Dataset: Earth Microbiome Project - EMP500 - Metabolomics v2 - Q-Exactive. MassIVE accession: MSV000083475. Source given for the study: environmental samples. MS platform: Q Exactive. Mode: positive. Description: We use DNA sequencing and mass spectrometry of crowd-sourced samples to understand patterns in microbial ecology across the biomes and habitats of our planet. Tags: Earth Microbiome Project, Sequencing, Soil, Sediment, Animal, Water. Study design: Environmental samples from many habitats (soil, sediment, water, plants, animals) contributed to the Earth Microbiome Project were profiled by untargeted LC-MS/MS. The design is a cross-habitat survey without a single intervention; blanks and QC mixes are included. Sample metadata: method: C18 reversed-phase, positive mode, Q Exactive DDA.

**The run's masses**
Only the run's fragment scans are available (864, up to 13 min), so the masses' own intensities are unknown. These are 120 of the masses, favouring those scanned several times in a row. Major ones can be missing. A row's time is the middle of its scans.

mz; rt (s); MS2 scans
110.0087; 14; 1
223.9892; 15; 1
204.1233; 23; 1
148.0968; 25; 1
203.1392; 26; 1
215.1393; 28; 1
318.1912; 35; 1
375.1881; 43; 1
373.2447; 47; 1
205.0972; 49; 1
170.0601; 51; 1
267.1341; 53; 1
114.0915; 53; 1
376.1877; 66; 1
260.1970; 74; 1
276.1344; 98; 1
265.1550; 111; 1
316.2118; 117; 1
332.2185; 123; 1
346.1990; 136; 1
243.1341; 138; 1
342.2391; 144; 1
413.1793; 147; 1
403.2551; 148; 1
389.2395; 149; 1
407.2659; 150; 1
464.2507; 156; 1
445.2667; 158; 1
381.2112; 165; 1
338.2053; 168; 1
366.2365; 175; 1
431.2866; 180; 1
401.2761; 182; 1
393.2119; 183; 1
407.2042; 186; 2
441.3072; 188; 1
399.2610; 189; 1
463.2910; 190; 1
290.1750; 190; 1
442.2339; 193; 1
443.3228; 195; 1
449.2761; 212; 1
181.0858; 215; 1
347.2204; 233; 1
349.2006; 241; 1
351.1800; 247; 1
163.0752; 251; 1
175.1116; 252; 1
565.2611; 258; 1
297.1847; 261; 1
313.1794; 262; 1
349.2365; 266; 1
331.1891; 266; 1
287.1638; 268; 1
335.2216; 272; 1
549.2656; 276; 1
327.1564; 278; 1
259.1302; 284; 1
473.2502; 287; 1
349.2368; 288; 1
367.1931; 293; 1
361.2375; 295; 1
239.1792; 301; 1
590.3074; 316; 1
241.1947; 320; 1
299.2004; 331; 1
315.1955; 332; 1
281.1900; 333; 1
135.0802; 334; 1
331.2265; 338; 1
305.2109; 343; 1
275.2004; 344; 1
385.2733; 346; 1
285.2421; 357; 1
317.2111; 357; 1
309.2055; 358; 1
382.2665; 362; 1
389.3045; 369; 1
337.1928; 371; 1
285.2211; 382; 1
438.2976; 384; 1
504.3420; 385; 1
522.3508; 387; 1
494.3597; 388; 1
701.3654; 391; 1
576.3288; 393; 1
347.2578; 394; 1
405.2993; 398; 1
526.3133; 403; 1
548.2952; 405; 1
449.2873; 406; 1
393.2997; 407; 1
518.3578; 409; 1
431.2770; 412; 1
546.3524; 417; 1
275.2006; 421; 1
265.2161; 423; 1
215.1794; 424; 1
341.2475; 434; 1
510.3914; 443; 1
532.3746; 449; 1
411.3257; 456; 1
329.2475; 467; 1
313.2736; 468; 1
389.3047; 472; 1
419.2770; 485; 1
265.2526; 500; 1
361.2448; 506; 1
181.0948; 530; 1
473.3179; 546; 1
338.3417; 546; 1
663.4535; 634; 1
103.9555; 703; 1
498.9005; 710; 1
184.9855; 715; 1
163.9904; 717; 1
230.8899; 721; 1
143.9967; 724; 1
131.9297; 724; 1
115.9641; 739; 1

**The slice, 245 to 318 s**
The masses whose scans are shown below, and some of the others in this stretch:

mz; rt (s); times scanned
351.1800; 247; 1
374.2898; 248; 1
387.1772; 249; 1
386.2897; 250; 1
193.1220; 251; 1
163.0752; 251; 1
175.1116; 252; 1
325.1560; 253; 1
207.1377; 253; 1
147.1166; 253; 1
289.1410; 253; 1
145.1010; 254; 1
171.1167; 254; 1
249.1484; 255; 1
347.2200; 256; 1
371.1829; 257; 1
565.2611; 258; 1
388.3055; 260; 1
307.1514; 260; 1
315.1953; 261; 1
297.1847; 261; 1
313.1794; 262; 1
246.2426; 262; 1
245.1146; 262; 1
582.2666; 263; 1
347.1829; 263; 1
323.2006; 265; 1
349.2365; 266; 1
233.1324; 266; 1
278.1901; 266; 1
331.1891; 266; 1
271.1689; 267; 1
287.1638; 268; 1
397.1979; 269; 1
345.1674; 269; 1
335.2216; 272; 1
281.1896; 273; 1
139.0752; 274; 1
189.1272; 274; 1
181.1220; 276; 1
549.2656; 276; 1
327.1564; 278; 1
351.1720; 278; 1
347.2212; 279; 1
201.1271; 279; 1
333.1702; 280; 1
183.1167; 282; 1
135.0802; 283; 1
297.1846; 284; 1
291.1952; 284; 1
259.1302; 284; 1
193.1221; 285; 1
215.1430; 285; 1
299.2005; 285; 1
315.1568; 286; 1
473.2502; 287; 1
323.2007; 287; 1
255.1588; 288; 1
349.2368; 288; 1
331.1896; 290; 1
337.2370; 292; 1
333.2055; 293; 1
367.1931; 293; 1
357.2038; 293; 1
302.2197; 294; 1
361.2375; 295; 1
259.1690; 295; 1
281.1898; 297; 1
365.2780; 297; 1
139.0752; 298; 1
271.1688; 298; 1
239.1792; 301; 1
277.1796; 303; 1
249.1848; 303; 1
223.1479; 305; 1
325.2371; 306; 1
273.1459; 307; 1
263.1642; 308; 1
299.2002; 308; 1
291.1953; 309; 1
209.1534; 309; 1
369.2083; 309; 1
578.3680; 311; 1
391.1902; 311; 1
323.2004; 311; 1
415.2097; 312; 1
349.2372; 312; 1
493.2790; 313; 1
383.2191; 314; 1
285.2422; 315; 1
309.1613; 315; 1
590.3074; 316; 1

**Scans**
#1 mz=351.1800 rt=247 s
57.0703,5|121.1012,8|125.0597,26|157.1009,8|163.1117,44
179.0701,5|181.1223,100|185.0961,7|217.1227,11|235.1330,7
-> Ion formula probably C19H27O6+. Confidence 0.82.
Peak assignments:
57.0703 C4H9+
121.1012 C9H13+
125.0597 C7H9O2+
157.1009 C12H13+ (C7H14O6 lost)
163.1117 C11H15O+ (C8H12O5 lost)
179.0701 C10H11O3+ (C9H16O3 lost)
181.1223 C11H17O2+ (C8H10O4 lost)
185.0961 C13H13O+ (C6H14O5 lost)
217.1227 C14H17O2+ (C5H10O4 lost)
235.1330 C14H19O3+ (C5H8O3 lost)
Candidates for C19H26O6 [M+H]+, with the chance of each:
CC(=CC=C(O)C(=O)O)C(=O)CCC1C(=O)CCC2(C)C(O)CCC12: 0.24
none of these: 0.76

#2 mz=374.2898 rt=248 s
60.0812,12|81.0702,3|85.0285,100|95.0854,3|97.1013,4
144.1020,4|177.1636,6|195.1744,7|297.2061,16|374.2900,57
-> CAR 13:0;O, C20H39NO5, [M+H]+; acylcarnitine by its class-specific fragments.
Peak assignments:
60.0812 C3H10N+
85.0285 C4H5O2+
177.1636 C13H21+
195.1744 C13H23O+ (C7H17NO4 lost)
297.2061 C17H29O4+
374.2900 C20H40NO5+ precursor

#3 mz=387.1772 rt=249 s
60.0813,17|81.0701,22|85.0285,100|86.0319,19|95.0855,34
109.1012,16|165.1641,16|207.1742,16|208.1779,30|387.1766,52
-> Ion formula probably C20H28NaO6+. This scan alone may not settle the call. Confidence 0.78.
Peak assignments:
81.0701 C6H9+
85.0285 C4H5O2+
95.0855 C7H11+
109.1012 C8H13+
165.1641 C12H21+
207.1742 C14H23O+ (C6H5NaO5 lost)
387.1766 C20H28NaO6+ precursor

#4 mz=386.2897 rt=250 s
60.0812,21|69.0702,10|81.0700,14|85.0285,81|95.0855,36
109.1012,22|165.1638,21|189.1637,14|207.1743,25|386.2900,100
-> Level 3: CAR 14:1;O | C21H39NO5 | [M+H]+.
Peak assignments:
60.0812 C3H10N+
69.0702 C5H9+
81.0700 C6H9+
85.0285 C4H5O2+
95.0855 C7H11+
109.1012 C8H13+
165.1638 C12H21+
189.1637 C14H21+
207.1743 C14H23O+ (C7H17NO4 lost)
386.2900 C21H40NO5+ precursor

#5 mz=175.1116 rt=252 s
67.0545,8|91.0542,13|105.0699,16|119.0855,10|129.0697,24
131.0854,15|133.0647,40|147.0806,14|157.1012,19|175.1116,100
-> Ion formula C12H15O+; adduct and structure open. Confidence 1.00.
Peak assignments:
67.0545 C5H7+ (C7H8O lost)
91.0542 C7H7+ (C5H8O lost)
105.0699 C8H9+ (C4H6O lost)
119.0855 C9H11+ (C3H4O lost)
129.0697 C10H9+ (C2H6O lost)
131.0854 C10H11+ (C2H4O lost)
133.0647 C9H9O+ (C3H6 lost)
147.0806 C10H11O+ (C2H4 lost)
157.1012 C12H13+ (H2O lost)
175.1116 C12H15O+ precursor

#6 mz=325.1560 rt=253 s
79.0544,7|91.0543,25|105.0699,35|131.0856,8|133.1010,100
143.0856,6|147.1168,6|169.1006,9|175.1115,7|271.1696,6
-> C19H21N2O3+; most likely C19H20N2O3 as [M+H]+. No structure assigned. Confidence 0.74.
Peak assignments:
79.0544 C6H7+
91.0543 C7H7+
105.0699 C8H9+
131.0856 C10H11+ (C9H10N2O3 lost)
133.1010 C10H13+ (C9H8N2O3 lost)
143.0856 C11H11+ (C8H10N2O3 lost)
147.1168 C11H15+ (C8H6N2O3 lost)
169.1006 C13H13+ (C6H8N2O3 lost)
175.1115 C12H15O+ (C7H6N2O2 lost)

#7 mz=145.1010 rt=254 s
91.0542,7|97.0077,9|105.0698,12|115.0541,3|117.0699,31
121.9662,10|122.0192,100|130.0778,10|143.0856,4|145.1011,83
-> Ion formula C11H13+; adduct and structure open.

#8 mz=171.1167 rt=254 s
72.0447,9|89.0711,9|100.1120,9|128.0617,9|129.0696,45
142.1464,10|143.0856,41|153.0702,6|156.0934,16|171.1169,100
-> Ion formula C13H15+; adduct and structure open. Confidence 0.99.
Peak assignments:
128.0617 C10H8+•
129.0696 C10H9+ (C3H6 lost)
143.0856 C11H11+ (C2H4 lost)
156.0934 C12H12+•
171.1169 C13H15+ precursor

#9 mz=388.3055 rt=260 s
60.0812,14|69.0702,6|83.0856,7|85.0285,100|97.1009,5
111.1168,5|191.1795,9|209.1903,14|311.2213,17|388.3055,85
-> Level 3: CAR 14:0;O | C21H41NO5 | [M+H]+.
Peak assignments:
60.0812 C3H10N+
69.0702 C5H9+
83.0856 C6H11+
85.0285 C4H5O2+
97.1009 C7H13+
111.1168 C8H15+
191.1795 C14H23+
209.1903 C14H25O+ (C7H17NO4 lost)
311.2213 C18H31O4+
388.3055 C21H42NO5+ precursor

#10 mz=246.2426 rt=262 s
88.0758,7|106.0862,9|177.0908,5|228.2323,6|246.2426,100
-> Ion formula C14H32NO2+; adduct and structure open. Confidence 1.00.
Peak assignments:
88.0758 C4H10NO+ (C10H22O lost)
106.0862 C4H12NO2+ (C10H20 lost)
228.2323 C14H30NO+ (H2O lost)
246.2426 C14H32NO2+ precursor

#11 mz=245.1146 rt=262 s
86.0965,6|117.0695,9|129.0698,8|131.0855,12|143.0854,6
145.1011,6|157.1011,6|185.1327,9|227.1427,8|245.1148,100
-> Low-mass fragments fit 145.1011 C11H13+, 131.0855 C10H11+, 117.0695 C9H9+, 86.0965 C5H12N+. Possible markers: 86.0965 (leucine or isoleucine immonium). No confident formula. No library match.

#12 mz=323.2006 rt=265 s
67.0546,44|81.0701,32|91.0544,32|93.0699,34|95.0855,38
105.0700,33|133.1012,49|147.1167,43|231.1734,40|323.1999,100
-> Ion formula C22H27O2+; adduct and structure open. Confidence 1.00.
Peak assignments:
67.0546 C5H7+
81.0701 C6H9+
91.0544 C7H7+
93.0699 C7H9+
95.0855 C7H11+
105.0700 C8H9+
133.1012 C10H13+ (C12H14O2 lost)
147.1167 C11H15+ (C11H12O2 lost)
231.1734 C16H23O+ (C6H4O lost)
323.1999 C22H27O2+ precursor

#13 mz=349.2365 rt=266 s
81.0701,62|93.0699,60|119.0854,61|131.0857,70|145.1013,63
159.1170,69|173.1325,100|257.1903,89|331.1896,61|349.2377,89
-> Ion formula C21H33O4+; adduct and structure open. Confidence 1.00.
Peak assignments:
81.0701 C6H9+
93.0699 C7H9+
119.0854 C9H11+
131.0857 C10H11+
145.1013 C11H13+
159.1170 C12H15+ (C9H18O4 lost)
173.1325 C13H17+ (C8H16O4 lost)
257.1903 C18H25O+ (C3H8O3 lost)
349.2377 C21H33O4+ precursor

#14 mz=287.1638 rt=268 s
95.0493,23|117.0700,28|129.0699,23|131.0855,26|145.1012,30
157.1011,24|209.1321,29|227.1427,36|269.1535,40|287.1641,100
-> Ion formula C18H23O3+; adduct and structure open. Confidence 0.99.
Peak assignments:
95.0493 C6H7O+ (C12H16O2 lost)
117.0700 C9H9+ (C9H14O3 lost)
129.0699 C10H9+ (C8H14O3 lost)
131.0855 C10H11+ (C8H12O3 lost)
145.1012 C11H13+ (C7H10O3 lost)
157.1011 C12H13+ (C6H10O3 lost)
209.1321 C16H17+ (C2H6O3 lost)
227.1427 C16H19O+ (C2H4O2 lost)
269.1535 C18H21O2+ (H2O lost)
287.1641 C18H23O3+ precursor

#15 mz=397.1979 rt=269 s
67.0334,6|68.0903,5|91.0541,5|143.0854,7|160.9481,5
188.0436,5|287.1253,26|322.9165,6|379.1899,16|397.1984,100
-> Ion formula probably C22H30NaO5+. Confidence 0.66.
Peak assignments:
91.0541 C7H7+
143.0854 C11H11+
188.0436 C9H9NaO3+•
287.1253 C15H20NaO4+ (C7H10O lost)
397.1984 C22H30NaO5+ precursor

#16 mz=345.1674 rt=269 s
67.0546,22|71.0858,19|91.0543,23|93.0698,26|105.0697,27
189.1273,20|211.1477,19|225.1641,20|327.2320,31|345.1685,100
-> Ion formula probably C18H26NaO5+. Confidence 0.53.
Peak assignments:
67.0546 C5H7+
71.0858 C5H11+
91.0543 C7H7+
93.0698 C7H9+
105.0697 C8H9+
189.1273 C13H17O+ (C5H9NaO4 lost)
211.1477 C16H19+
225.1641 C17H21+
345.1685 C18H26NaO5+ precursor

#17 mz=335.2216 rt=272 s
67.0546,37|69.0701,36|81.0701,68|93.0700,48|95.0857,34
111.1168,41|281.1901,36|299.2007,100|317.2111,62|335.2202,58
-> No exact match. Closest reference: FA 20:4;O ([M+H-H2O]+ 303.2319), shifted by +31.9898 (+O2). That gives C20H31O4+. Treat the relationship as a lead only.
Peak assignments:
67.0546 C5H7+
69.0701 C5H9+
81.0701 C6H9+
93.0700 C7H9+
95.0857 C7H11+
299.2007 C20H27O2+ (2 H2O lost)
317.2111 C20H29O3+ (H2O lost)
335.2202 C20H31O4+ precursor

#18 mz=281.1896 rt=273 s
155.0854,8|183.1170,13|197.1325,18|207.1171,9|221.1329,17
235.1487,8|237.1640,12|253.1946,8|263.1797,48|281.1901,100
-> Ion formula C20H25O+; adduct and structure open. Confidence 0.99.
Peak assignments:
155.0854 C12H11+ (C8H14O lost)
183.1170 C14H15+ (C6H10O lost)
197.1325 C15H17+ (C5H8O lost)
207.1171 C16H15+ (C4H10O lost)
221.1329 C17H17+ (C3H8O lost)
235.1487 C18H19+ (C2H6O lost)
237.1640 C18H21+ (C2H4O lost)
253.1946 C19H25+ (CO lost)
263.1797 C20H23+ (H2O lost)
281.1901 C20H25O+ precursor

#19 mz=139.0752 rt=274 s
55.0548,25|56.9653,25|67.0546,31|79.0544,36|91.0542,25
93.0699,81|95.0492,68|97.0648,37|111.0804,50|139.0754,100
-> Ion formula C8H11O2+; adduct and structure open. Confidence 1.00.
Peak assignments:
55.0548 C4H7+ (C4H4O2 lost)
67.0546 C5H7+ (C3H4O2 lost)
79.0544 C6H7+ (C2H4O2 lost)
91.0542 C7H7+ (CH4O2 lost)
93.0699 C7H9+ (CH2O2 lost)
95.0492 C6H7O+ (C2H4O lost)
97.0648 C6H9O+ (C2H2O lost)
111.0804 C7H11O+ (CO lost)
139.0754 C8H11O2+ precursor

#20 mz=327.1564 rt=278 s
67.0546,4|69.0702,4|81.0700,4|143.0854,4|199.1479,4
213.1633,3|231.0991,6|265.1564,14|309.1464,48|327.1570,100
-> C18H24NaO4+; most likely C18H24O4 as [M+Na]+. No structure assigned. Confidence 0.97.
Peak assignments:
67.0546 C5H7+
69.0702 C5H9+
81.0700 C6H9+
143.0854 C11H11+ (C7H13NaO4 lost)
199.1479 C15H19+ (C3H5NaO4 lost)
213.1633 C16H21+ (C2H3NaO4 lost)
231.0991 C12H16NaO3+ (C6H8O lost)
265.1564 C17H22NaO+ (CH2O3 lost)
309.1464 C18H22NaO3+ (H2O lost)
327.1570 C18H24NaO4+ precursor

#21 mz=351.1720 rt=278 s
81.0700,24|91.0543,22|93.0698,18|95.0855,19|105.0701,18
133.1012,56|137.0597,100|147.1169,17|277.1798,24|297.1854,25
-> Ion formula probably C20H28ClO3+. Confidence 0.70.
Peak assignments:
81.0700 C6H9+
91.0543 C7H7+
93.0698 C7H9+
95.0855 C7H11+
105.0701 C8H9+
133.1012 C10H13+
137.0597 C8H9O2+
147.1169 C11H15+
277.1798 C17H25O3+ (C3H3Cl lost)
297.1854 C20H25O2+

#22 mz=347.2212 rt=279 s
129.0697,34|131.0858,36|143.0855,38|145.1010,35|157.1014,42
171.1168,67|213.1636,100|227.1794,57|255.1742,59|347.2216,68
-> Ion formula C21H31O4+; adduct and structure open. Confidence 1.00.
Peak assignments:
129.0697 C10H9+
131.0858 C10H11+
143.0855 C11H11+
145.1010 C11H13+
157.1014 C12H13+ (C9H18O4 lost)
171.1168 C13H15+ (C8H16O4 lost)
213.1636 C16H21+ (C5H10O4 lost)
227.1794 C17H23+ (C4H8O4 lost)
255.1742 C18H23O+ (C3H8O3 lost)
347.2216 C21H31O4+ precursor

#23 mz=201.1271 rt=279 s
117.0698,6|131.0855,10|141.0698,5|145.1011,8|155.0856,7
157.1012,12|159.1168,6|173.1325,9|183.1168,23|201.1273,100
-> Ion formula C14H17O+; adduct and structure open. Confidence 0.99.
Peak assignments:
117.0698 C9H9+ (C5H8O lost)
131.0855 C10H11+ (C4H6O lost)
141.0698 C11H9+ (C3H8O lost)
145.1011 C11H13+ (C3H4O lost)
155.0856 C12H11+ (C2H6O lost)
157.1012 C12H13+ (C2H4O lost)
159.1168 C12H15+ (C2H2O lost)
173.1325 C13H17+ (CO lost)
183.1168 C14H15+ (H2O lost)
201.1273 C14H17O+ precursor

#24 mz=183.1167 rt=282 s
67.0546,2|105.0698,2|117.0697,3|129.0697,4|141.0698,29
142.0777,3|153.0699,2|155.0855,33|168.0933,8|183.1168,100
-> Ion formula C14H15+; adduct and structure open. Confidence 1.00.
Peak assignments:
67.0546 C5H7+ (C9H8 lost)
105.0698 C8H9+ (C6H6 lost)
117.0697 C9H9+ (C5H6 lost)
129.0697 C10H9+ (C4H6 lost)
141.0698 C11H9+ (C3H6 lost)
153.0699 C12H9+ (C2H6 lost)
155.0855 C12H11+ (C2H4 lost)
168.0933 C13H12+•
183.1168 C14H15+ precursor

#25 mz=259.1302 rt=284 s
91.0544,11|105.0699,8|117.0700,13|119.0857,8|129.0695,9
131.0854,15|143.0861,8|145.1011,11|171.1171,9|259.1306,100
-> Ion formula C14H20NaO3+; adduct and structure open. Another ion of the same compound would help confirm this. Confidence 0.93.
Peak assignments:
91.0544 C7H7+ (C7H13NaO3 lost)
105.0699 C8H9+ (C6H11NaO3 lost)
117.0700 C9H9+ (C5H11NaO3 lost)
119.0857 C9H11+ (C5H9NaO3 lost)
129.0695 C10H9+
131.0854 C10H11+ (C4H9NaO3 lost)
143.0861 C11H11+
145.1011 C11H13+ (C3H7NaO3 lost)
171.1171 C13H15+
259.1306 C14H20NaO3+ precursor

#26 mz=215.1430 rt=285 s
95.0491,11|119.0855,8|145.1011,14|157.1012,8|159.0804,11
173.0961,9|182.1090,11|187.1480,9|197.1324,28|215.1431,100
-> Ion formula C15H19O+; adduct and structure open. Confidence 1.00. Likely class: Prenol lipids.
Peak assignments:
95.0491 C6H7O+ (C9H12 lost)
119.0855 C9H11+ (C6H8O lost)
145.1011 C11H13+ (C4H6O lost)
157.1012 C12H13+ (C3H6O lost)
159.0804 C11H11O+ (C4H8 lost)
173.0961 C12H13O+ (C3H6 lost)
182.1090 C14H14+•
187.1480 C14H19+ (CO lost)
197.1324 C15H17+ (H2O lost)
215.1431 C15H19O+ precursor

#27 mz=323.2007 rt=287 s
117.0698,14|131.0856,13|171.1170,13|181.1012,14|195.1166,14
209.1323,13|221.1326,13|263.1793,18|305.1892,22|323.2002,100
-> Ion formula C22H27O2+; adduct and structure open. Confidence 1.00.
Peak assignments:
117.0698 C9H9+
131.0856 C10H11+ (C12H16O2 lost)
171.1170 C13H15+ (C9H12O2 lost)
181.1012 C14H13+ (C8H14O2 lost)
195.1166 C15H15+ (C7H12O2 lost)
209.1323 C16H17+ (C6H10O2 lost)
221.1326 C17H17+ (C5H10O2 lost)
263.1793 C20H23+ (C2H4O2 lost)
305.1892 C22H25O+ (H2O lost)
323.2002 C22H27O2+ precursor

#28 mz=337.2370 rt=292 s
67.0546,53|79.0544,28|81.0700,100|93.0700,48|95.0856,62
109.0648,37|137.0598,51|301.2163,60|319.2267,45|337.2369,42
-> Ion formula C20H33O4+; adduct and structure open. Confidence 1.00.
Peak assignments:
67.0546 C5H7+
79.0544 C6H7+
81.0700 C6H9+
93.0700 C7H9+
95.0856 C7H11+
109.0648 C7H9O+
137.0598 C8H9O2+
301.2163 C20H29O2+ (2 H2O lost)
319.2267 C20H31O3+ (H2O lost)
337.2369 C20H33O4+ precursor

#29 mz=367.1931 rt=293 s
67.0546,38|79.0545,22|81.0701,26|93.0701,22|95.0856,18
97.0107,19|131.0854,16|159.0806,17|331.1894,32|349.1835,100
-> Neutral losses: H2O to 349.1835. Tentative formulas, best first: C20H31O4S+ 0.85. Under C20H31O4S+: assigned product ions: 349.1835 C20H29O3S+, 331.1894 C20H27O4+, 159.0806 C11H11O+, 131.0854 C10H11+, 97.0107 C5H5S+, 95.0856 C7H11+, 93.0701 C7H9+, 81.0701 C6H9+, 79.0545 C6H7+, 67.0546 C5H7+. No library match.

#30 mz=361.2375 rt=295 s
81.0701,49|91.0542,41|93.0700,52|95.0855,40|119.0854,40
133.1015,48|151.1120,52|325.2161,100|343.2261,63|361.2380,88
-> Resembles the [M+H-H2O]+ spectrum of FA 20:4;O (m/z 303.2319); the precursor differs by +C2H2O2. Ion formula C22H33O4+. The scaffold is a hypothesis.
Peak assignments:
81.0701 C6H9+
91.0542 C7H7+
93.0700 C7H9+
95.0855 C7H11+
119.0854 C9H11+
133.1015 C10H13+
325.2161 C22H29O2+ (2 H2O lost)
343.2261 C22H31O3+ (H2O lost)
361.2380 C22H33O4+ precursor

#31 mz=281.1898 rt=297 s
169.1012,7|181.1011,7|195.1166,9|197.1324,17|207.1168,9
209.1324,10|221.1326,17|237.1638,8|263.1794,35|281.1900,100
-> Ion formula C20H25O+; adduct and structure open. Confidence 0.99.
Peak assignments:
169.1012 C13H13+ (C7H12O lost)
181.1011 C14H13+ (C6H12O lost)
195.1166 C15H15+ (C5H10O lost)
197.1324 C15H17+ (C5H8O lost)
207.1168 C16H15+ (C4H10O lost)
209.1324 C16H17+ (C4H8O lost)
221.1326 C17H17+ (C3H8O lost)
237.1638 C18H21+ (C2H4O lost)
263.1794 C20H23+ (H2O lost)
281.1900 C20H25O+ precursor

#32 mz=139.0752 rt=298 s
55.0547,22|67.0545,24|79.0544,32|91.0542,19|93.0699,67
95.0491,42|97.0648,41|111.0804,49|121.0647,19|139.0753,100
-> Ion formula C8H11O2+; adduct and structure open. Confidence 1.00.
Peak assignments:
55.0547 C4H7+ (C4H4O2 lost)
67.0545 C5H7+ (C3H4O2 lost)
79.0544 C6H7+ (C2H4O2 lost)
91.0542 C7H7+ (CH4O2 lost)
93.0699 C7H9+ (CH2O2 lost)
95.0491 C6H7O+ (C2H4O lost)
97.0648 C6H9O+ (C2H2O lost)
111.0804 C7H11O+ (CO lost)
121.0647 C8H9O+ (H2O lost)
139.0753 C8H11O2+ precursor

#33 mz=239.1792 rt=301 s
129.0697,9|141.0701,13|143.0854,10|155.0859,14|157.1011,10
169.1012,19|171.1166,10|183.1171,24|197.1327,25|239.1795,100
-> Ion formula C18H23+; adduct and structure open. Confidence 0.98.
Peak assignments:
129.0697 C10H9+ (C8H14 lost)
141.0701 C11H9+ (C7H14 lost)
143.0854 C11H11+ (C7H12 lost)
155.0859 C12H11+ (C6H12 lost)
157.1011 C12H13+ (C6H10 lost)
169.1012 C13H13+ (C5H10 lost)
171.1166 C13H15+ (C5H8 lost)
183.1171 C14H15+ (C4H8 lost)
197.1327 C15H17+ (C3H6 lost)
239.1795 C18H23+ precursor

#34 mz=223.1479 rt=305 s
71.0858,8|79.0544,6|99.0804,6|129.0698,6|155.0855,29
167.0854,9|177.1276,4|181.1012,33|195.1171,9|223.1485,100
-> Ion formula C17H19+; adduct and structure open. Confidence 0.99.
Peak assignments:
71.0858 C5H11+ (C12H8 lost)
79.0544 C6H7+ (C11H12 lost)
129.0698 C10H9+ (C7H10 lost)
155.0855 C12H11+ (C5H8 lost)
167.0854 C13H11+ (C4H8 lost)
181.1012 C14H13+ (C3H6 lost)
195.1171 C15H15+ (C2H4 lost)
223.1485 C17H19+ precursor

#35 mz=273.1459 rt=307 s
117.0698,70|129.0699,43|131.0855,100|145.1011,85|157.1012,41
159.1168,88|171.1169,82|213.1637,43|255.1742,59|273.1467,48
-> C15H22NaO3+; most likely C15H22O3 as [M+Na]+. No structure assigned. Confidence 0.94.
Peak assignments:
117.0698 C9H9+ (C6H13NaO3 lost)
129.0699 C10H9+
131.0855 C10H11+ (C5H11NaO3 lost)
145.1011 C11H13+ (C4H9NaO3 lost)
157.1012 C12H13+
159.1168 C12H15+ (C3H7NaO3 lost)
171.1169 C13H15+
273.1467 C15H22NaO3+ precursor

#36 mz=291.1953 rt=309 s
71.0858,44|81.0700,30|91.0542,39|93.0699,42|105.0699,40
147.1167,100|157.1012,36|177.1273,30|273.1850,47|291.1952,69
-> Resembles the [M+H-H2O]+ spectrum of Prostaglandin A1 (CCCCCC(O)C=CC1C=CC(=O)C1CCCCCCC(=O)O, m/z 319.2268); the precursor differs by -C2H4. Ion formula C18H27O3+. The formula is firmer than the structure.
Peak assignments:
81.0700 C6H9+
91.0542 C7H7+
93.0699 C7H9+ (C11H18O3 lost)
105.0699 C8H9+ (C10H18O3 lost)
147.1167 C11H15+ (C7H12O3 lost)
157.1012 C12H13+ (C6H14O3 lost)
273.1850 C18H25O2+ (H2O lost)
291.1952 C18H27O3+ precursor

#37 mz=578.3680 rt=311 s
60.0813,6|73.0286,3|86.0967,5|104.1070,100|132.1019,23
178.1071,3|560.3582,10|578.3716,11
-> Ion formula probably C32H52NO8+. Confidence 0.52.
Peak assignments:
60.0813 C3H10N+
86.0967 C5H12N+
104.1070 C5H14NO+
132.1019 C6H14NO2+
560.3582 C32H50NO7+ (H2O lost)
578.3716 C32H52NO8+ precursor

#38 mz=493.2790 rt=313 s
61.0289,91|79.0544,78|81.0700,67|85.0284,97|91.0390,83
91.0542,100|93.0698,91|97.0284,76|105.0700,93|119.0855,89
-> Ion formula C27H41O8+; adduct and structure open. Confidence 0.97.
Peak assignments:
61.0289 C2H5O2+
79.0544 C6H7+
81.0700 C6H9+
85.0284 C4H5O2+
91.0390 C3H7O3+
91.0542 C7H7+
93.0698 C7H9+
97.0284 C5H5O2+
105.0700 C8H9+
119.0855 C9H11+

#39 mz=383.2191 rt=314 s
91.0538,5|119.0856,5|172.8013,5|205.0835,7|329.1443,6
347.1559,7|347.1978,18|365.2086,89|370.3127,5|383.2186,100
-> [M+Na]+ of C22H32O4; best candidate, uncertain: Iloprost, CC#CCC(C)C(O)C=CC1C(O)CC2CC(=CCCCC(=O)O)CC21. Confidence 0.64.
Peak assignments:
91.0538 C7H7+
119.0856 C9H11+
205.0835 C10H14NaO3+ (C12H18O lost)
365.2086 C22H30NaO3+ (H2O lost)
383.2186 C22H32NaO4+ precursor
Candidates for C22H32O4 [M+Na]+, with the chance of each:
Iloprost, CC#CCC(C)C(O)C=CC1C(O)CC2CC(=CCCCC(=O)O)CC21: 0.64
O=C(O)CCCC=C1CC2CC(O)C(C#CC(O)C3CCCCC3)C2C1: 0.11
CC#CCC(C)CC=C(O)C1C(O)CC2C=C(CCCCC(=O)O)CC21: 0.04
O=C(O)CCCC=C1CC2C1CCC(O)C2C#CCC1(O)CCCCC1: 0.04
none of these: 0.17

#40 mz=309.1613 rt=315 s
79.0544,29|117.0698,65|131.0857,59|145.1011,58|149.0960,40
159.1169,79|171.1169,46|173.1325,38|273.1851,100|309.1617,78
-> Ion formula probably C18H26ClO2+. Confidence 0.69.
Peak assignments:
79.0544 C6H7+
117.0698 C9H9+ (C9H17ClO2 lost)
131.0857 C10H11+ (C8H15ClO2 lost)
145.1011 C11H13+ (C7H13ClO2 lost)
149.0960 C10H13O+ (C8H13ClO lost)
159.1169 C12H15+ (C6H11ClO2 lost)
171.1169 C13H15+ (C5H11ClO2 lost)
173.1325 C13H17+ (C5H9ClO2 lost)
273.1851 C18H25O2+ (HCl lost)
309.1617 C18H26ClO2+ precursor

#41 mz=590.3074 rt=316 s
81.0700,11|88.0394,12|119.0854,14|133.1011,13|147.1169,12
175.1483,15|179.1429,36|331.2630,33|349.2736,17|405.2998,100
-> C28H49NO10P+; most likely C28H48NO10P as [M+H]+. No structure assigned. Confidence 0.72.
Peak assignments:
81.0700 C6H9+
88.0394 C3H6NO2+
119.0854 C9H11+
133.1011 C10H13+
147.1169 C11H15+
175.1483 C13H19+
179.1429 C12H19O+
331.2630 C22H35O2+
349.2736 C22H37O3+
405.2998 C25H41O4+ (C3H8NO6P lost)
Candidates for C28H48NO10P [M+H]+, with the chance of each:
CCCCCc1oc(C=CCCCCCCCCC(=O)OCC(O)COP(=O)(O)OCC(N)C(=O)O)c(C)c1C (in silico): 0.06
CCCCCc1oc(C=CCCCCCCCCC(=O)OC(CO)COP(=O)(O)OCC(N)C(=O)O)c(C)c1C (in silico): 0.05
none of these: 0.89

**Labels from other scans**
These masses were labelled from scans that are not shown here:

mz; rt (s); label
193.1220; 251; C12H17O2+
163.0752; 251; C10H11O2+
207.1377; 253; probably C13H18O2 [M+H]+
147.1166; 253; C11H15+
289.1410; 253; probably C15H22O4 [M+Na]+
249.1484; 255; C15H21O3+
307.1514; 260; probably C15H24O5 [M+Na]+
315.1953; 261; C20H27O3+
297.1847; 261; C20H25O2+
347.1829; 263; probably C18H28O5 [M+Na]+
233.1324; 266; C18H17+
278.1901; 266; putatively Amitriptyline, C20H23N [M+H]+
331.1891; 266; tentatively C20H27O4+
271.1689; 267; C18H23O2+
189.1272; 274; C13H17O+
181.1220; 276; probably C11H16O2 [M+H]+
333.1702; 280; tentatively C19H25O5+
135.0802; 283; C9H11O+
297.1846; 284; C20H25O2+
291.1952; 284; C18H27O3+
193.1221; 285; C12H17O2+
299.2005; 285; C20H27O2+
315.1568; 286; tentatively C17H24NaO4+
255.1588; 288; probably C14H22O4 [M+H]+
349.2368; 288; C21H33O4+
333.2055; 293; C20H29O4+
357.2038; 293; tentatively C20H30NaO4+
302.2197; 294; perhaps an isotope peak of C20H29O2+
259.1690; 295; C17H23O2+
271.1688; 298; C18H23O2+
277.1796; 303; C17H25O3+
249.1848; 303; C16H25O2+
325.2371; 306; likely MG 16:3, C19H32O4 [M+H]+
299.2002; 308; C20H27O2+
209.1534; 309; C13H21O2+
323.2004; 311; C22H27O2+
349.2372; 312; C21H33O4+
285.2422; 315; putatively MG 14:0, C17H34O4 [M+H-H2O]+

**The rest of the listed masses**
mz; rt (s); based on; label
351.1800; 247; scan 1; tentatively C19H27O6+
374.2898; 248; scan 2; CAR 13:0;O, C20H39NO5 [M+H]+
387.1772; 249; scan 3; tentatively C20H28NaO6+
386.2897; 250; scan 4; CAR 14:1;O, C21H39NO5 [M+H]+
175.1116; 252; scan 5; C12H15O+
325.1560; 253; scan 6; probably C19H20N2O3 [M+H]+
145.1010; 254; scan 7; probably C11H13+
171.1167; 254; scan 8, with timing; probably [M+H-2H2O]+ of the molecule that gives 207.1377 (C13H18O2)
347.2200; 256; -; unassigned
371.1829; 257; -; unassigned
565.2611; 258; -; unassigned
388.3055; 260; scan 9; CAR 14:0;O, C21H41NO5 [M+H]+
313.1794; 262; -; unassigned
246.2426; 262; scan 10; C14H32NO2+
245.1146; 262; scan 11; unassigned
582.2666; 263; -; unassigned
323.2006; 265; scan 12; C22H27O2+
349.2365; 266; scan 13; C21H33O4+
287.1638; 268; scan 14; C18H23O3+
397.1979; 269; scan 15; tentatively C22H30NaO5+
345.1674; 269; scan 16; tentatively C18H26NaO5+
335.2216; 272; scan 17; C20H31O4+
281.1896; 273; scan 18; C20H25O+
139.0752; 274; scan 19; C8H11O2+
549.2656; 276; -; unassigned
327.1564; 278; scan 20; probably C18H24O4 [M+Na]+
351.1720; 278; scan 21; tentatively C20H28ClO3+
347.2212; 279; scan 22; C21H31O4+
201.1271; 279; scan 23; C14H17O+
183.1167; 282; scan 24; C14H15+
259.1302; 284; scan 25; probably C14H20NaO3+
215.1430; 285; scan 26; C15H19O+
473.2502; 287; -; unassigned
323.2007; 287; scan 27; C22H27O2+
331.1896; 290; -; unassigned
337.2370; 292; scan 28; C20H33O4+
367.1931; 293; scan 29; unassigned
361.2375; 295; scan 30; C22H33O4+
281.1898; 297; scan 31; C20H25O+
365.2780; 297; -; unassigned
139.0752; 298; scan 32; C8H11O2+
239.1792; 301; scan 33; C18H23+
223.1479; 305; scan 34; C17H19+
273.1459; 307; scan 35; probably C15H22O3 [M+Na]+
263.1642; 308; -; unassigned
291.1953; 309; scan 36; C18H27O3+
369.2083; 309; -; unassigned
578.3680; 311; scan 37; tentatively C32H52NO8+
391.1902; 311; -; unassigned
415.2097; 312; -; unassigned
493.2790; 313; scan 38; C27H41O8+
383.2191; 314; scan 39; tentatively Iloprost, C22H32O4 [M+Na]+
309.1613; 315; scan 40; tentatively C18H26ClO2+
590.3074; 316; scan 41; probably C28H48NO10P [M+H]+

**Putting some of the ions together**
- At 253 s, 2 masses probably come from one molecule, C13H18O2: 207.1377 [M+H]+ and 171.1167 [M+H-2H2O]+.